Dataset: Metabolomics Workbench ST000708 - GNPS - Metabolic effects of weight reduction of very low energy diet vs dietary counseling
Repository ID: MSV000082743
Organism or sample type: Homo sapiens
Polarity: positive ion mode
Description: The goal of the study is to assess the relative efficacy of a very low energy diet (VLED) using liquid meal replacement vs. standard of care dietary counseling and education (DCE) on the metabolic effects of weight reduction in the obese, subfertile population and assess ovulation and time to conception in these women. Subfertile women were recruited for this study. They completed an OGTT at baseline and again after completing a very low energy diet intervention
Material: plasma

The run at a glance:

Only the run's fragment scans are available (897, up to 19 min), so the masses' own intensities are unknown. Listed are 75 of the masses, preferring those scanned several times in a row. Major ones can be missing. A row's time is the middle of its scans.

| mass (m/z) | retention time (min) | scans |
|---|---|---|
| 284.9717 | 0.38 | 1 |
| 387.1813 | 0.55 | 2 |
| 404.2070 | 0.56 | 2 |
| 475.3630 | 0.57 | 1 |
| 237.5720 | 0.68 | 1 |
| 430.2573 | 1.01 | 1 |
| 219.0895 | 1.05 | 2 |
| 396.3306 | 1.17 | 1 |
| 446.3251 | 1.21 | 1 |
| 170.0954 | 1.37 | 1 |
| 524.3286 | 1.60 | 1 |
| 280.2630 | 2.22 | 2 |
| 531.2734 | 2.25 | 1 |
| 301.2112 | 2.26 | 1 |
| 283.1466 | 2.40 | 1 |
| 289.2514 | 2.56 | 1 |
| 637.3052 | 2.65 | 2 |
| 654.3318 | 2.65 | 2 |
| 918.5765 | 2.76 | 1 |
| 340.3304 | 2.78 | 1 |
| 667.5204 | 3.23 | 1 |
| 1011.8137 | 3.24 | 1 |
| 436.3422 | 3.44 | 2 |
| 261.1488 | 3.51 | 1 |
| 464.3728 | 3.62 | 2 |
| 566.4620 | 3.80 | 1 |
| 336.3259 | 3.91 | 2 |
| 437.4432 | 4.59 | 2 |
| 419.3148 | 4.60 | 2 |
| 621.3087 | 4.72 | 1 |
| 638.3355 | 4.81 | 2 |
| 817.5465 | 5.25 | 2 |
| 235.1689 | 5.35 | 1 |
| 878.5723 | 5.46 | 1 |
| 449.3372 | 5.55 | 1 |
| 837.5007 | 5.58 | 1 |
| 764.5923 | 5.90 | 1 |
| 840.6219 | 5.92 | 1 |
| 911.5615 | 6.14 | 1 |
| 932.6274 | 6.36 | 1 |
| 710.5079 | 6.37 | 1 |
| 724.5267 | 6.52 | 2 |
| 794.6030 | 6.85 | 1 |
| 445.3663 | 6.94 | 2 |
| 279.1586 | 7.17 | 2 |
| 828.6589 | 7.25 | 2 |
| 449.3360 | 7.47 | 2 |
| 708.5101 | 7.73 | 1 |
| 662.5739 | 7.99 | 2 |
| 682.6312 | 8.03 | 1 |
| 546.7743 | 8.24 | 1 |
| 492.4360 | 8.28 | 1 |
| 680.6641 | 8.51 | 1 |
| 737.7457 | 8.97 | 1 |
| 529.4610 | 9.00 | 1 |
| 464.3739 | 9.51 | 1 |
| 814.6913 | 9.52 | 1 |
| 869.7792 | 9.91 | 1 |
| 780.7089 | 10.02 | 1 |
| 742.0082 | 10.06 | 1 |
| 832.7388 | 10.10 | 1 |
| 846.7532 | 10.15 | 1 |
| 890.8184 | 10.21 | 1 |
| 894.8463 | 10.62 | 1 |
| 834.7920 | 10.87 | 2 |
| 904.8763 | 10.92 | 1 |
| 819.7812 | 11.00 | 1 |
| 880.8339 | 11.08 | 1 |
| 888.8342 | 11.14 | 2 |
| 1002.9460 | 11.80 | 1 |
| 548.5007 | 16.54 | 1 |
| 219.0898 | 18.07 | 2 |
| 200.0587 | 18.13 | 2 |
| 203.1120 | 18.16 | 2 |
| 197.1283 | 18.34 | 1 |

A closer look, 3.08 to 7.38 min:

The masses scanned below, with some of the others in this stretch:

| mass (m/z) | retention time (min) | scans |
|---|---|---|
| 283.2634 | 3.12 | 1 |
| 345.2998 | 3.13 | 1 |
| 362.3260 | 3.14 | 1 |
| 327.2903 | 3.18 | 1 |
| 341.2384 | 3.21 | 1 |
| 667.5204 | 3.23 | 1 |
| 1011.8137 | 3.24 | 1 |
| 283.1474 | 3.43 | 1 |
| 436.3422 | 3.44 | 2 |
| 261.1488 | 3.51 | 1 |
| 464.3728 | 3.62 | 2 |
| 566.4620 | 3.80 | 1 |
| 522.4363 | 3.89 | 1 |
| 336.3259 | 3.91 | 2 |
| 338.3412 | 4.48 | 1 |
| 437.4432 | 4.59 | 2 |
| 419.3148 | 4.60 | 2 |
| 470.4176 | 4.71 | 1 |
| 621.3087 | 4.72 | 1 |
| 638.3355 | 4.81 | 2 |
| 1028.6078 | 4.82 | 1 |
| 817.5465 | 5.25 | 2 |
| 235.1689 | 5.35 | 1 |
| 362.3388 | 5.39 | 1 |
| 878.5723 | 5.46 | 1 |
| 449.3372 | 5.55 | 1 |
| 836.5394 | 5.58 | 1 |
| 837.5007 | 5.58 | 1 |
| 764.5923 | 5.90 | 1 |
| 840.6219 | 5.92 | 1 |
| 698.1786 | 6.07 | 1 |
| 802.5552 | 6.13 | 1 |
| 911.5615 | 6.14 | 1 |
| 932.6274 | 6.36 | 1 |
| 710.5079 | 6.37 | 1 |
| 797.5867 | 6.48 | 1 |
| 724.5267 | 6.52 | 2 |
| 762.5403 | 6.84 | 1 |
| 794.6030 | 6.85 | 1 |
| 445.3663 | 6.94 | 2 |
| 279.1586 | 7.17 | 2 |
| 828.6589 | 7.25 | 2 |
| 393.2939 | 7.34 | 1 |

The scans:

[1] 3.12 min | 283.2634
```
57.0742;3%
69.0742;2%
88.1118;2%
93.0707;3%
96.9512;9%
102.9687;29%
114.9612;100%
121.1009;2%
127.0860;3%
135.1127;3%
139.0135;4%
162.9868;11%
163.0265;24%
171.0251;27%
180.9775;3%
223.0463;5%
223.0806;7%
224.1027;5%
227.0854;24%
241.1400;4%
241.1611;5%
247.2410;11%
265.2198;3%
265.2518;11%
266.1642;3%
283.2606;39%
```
Tentative composition C18H35O2+. Some main peaks are unassigned, so the spectrum may be mixed.

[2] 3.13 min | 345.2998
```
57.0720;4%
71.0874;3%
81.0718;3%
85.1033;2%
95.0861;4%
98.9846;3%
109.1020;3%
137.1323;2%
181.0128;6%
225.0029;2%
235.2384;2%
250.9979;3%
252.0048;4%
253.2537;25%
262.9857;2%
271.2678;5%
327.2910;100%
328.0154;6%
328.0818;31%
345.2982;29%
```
A weak lead: MG 17:0, C20H40O4, [M+H]+. This scan alone may not settle the call.
Fragment ions: m/z 95.0861 C7H11+; m/z 253.2537 C17H33O+ loss of C3H8O3; m/z 327.2910 C20H39O3+ loss of H2O; m/z 345.2982 C20H41O4+ (precursor)

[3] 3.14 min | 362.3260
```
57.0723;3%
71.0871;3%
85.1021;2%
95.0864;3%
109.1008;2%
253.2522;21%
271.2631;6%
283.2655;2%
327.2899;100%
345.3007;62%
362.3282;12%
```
Comes out with scan 2, and the two masses fit one molecule, C20H40O4, as [M+H]+ there and [M+NH4]+ here. Probably MG 17:0, C20H40O4, as [M+NH4]+.
Fragment ions: m/z 253.2522 C17H33O+; m/z 271.2631 C17H35O2+ loss of C3H9NO2; m/z 327.2899 C20H39O3+ loss of H2O + NH3; m/z 345.3007 C20H41O4+ loss of NH3; m/z 362.3282 C20H44NO4+ (precursor)

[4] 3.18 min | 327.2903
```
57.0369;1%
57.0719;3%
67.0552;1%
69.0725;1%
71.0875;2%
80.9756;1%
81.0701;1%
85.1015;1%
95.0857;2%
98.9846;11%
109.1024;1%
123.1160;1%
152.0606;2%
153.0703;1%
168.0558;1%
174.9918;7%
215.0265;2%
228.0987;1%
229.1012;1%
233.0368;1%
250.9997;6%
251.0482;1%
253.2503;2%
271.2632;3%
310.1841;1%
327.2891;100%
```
Comes out with scan 2, and the two masses fit one molecule, C20H40O4, as [M+H]+ there and [M+H-H2O]+ here. That would make the ion C20H39O3+.

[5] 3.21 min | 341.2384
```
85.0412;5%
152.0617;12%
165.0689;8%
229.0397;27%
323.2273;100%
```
Likely calcium adduct ion: CaC18H37O3+.

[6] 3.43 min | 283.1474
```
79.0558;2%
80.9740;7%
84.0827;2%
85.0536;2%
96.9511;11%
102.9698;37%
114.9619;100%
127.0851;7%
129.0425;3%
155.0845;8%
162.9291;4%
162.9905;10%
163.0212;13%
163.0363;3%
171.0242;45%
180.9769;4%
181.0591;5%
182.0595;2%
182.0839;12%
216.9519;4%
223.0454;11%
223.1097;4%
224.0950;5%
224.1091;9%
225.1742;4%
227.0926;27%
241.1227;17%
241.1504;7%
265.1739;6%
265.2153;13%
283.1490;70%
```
Tentative composition C12H28O3PS+. Class: Organic phosphoric acids and derivatives.
Fragment ions: m/z 80.9740 H2O3P+; m/z 114.9619 H4O3PS+; m/z 171.0242 C4H12O3PS+; m/z 283.1490 C12H28O3PS+ (precursor)

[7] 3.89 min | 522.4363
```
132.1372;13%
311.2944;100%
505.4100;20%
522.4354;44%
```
Mass differences fit NH3 to 505.4100.

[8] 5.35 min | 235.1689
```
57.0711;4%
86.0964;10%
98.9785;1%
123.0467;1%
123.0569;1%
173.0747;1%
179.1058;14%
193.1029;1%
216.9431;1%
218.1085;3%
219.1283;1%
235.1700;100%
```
Mass differences fit C4H8 to 179.1058. Low-mass fragments fit 86.0964 C5H12N+. Commonly read as 86.0964 (leucine or isoleucine immonium), though other structures fit.

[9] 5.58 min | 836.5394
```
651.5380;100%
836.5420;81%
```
[M+H]+ of PS 40:6, C46H78NO10P (rule-based lipid annotation).

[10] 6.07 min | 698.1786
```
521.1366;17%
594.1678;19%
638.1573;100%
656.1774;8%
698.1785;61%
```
Formula candidates: C26H36NO21+, score 0.26. Mass differences fit C2H4O2 to 638.1573.

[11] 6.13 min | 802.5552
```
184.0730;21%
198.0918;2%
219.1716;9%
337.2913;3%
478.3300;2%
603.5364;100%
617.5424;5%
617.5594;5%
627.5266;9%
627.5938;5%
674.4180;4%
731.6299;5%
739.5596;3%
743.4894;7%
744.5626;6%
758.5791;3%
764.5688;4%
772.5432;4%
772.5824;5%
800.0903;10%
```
Likely formula C43H80NO10P ([M+H]+, ion C43H81NO10P+). Class: Glycerophospholipids.
Ranked candidates for C43H80NO10P [M+H]+: CCCCCCCCC=CCCCCCCCC(=O)OCC(COP(=O)(O)OCC(N)C(=O)OC)OC(=O)CCCCCCCC=CCCCCCCCC: 0.09; CCCCCCCCC=CCCCCCCCC(=O)OCC(COP(=O)(O)OC(C)C(N)C(=O)O)OC(=O)CCCCCCCC=CCCCCCCCC: 0.05; CCCCCCCCC=CCCCCCCCC(=O)OCC(COP(=O)(O)OCCNCC(=O)O)OC(=O)CCCCCCCC=CCCCCCCCC (in silico): 0.03; other: 0.83
Fragment ions: m/z 184.0730 C5H15NO4P+; m/z 603.5364 C39H71O4+; m/z 627.5938 C39H79O5+; m/z 743.4894 C40H72O10P+ loss of C3H9N

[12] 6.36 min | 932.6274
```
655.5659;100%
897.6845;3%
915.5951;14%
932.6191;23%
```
[M+NH4]+ of PI 40:4, C49H87O13P (rule-based lipid annotation). Sum composition; the individual chains are not resolved.
Fragment ions: m/z 655.5659 C43H75O4+; m/z 915.5951 C49H88O13P+ loss of NH3; m/z 932.6191 C49H91NO13P+ (precursor)

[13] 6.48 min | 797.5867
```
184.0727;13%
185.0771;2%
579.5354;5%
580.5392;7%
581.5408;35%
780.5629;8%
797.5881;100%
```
Tentative composition C45H83NO8P+. What was isolated is the M+1 isotope of that ion.

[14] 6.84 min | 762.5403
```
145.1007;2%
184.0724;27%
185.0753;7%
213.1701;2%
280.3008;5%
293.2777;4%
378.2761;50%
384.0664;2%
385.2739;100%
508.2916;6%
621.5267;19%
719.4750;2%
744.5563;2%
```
Ion formula C44H77NO7P+; adduct and structure open. Class: Glycerophospholipids.
Fragment ions: m/z 184.0724 C5H15NO4P+; m/z 280.3008 C19H38N+; m/z 378.2761 C19H41NO4P+; m/z 385.2739 C25H37O3+; m/z 621.5267 C42H69O3+

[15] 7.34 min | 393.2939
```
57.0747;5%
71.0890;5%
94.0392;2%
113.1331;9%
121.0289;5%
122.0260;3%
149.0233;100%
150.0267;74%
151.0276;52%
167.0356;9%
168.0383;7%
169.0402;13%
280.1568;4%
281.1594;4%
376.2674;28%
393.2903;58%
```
Mass differences fit NH3 to 376.2674. Low-mass fragments fit 113.1331 C8H17+.

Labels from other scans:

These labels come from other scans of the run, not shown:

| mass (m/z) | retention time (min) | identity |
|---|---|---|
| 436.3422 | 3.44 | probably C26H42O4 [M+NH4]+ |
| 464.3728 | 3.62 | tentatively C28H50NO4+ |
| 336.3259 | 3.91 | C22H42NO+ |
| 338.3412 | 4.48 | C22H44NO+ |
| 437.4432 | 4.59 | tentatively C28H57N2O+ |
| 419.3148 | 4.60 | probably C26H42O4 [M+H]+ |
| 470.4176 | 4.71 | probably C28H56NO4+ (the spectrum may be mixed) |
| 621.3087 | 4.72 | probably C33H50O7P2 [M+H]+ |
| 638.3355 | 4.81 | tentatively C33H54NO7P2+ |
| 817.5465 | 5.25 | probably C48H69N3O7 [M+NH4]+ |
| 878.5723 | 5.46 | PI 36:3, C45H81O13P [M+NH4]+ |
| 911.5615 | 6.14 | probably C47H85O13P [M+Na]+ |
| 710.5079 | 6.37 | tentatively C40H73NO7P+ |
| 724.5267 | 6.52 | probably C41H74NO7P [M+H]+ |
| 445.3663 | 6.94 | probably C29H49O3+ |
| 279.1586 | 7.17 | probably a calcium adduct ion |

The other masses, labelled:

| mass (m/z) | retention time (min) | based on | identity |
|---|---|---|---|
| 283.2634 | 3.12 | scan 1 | tentatively C18H35O2+ (the spectrum may be mixed) |
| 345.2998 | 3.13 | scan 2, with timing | probably [M+H]+ of the molecule that gives 362.3260 (likely MG 17:0) |
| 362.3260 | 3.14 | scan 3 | likely MG 17:0, C20H40O4 [M+NH4]+ |
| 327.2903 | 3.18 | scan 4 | tentatively C20H39O3+ |
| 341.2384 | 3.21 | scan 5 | probably a calcium adduct ion |
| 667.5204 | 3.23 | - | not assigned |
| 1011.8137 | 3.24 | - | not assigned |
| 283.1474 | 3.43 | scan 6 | tentatively C12H28O3PS+ |
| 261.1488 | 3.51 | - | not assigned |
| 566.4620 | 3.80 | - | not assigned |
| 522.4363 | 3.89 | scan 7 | not assigned |
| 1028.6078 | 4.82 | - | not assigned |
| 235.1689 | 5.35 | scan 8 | not assigned |
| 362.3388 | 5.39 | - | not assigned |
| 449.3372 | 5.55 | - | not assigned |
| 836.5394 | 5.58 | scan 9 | PS 40:6, C46H78NO10P [M+H]+ |
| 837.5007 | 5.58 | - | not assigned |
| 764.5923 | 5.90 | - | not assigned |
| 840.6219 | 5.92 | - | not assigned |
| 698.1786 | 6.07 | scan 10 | not assigned |
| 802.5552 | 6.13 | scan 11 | probably C43H80NO10P [M+H]+ |
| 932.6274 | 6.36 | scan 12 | PI 40:4, C49H87O13P [M+NH4]+ |
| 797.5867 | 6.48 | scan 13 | perhaps an isotope peak of C45H83NO8P+ |
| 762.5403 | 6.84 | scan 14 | C44H77NO7P+ |
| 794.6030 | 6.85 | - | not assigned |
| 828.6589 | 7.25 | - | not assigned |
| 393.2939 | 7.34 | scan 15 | not assigned |

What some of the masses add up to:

- At 3.14 min, 2 masses probably come from one molecule, likely MG 17:0 (C20H40O4): 362.3260 [M+NH4]+ and 345.2998 [M+H]+.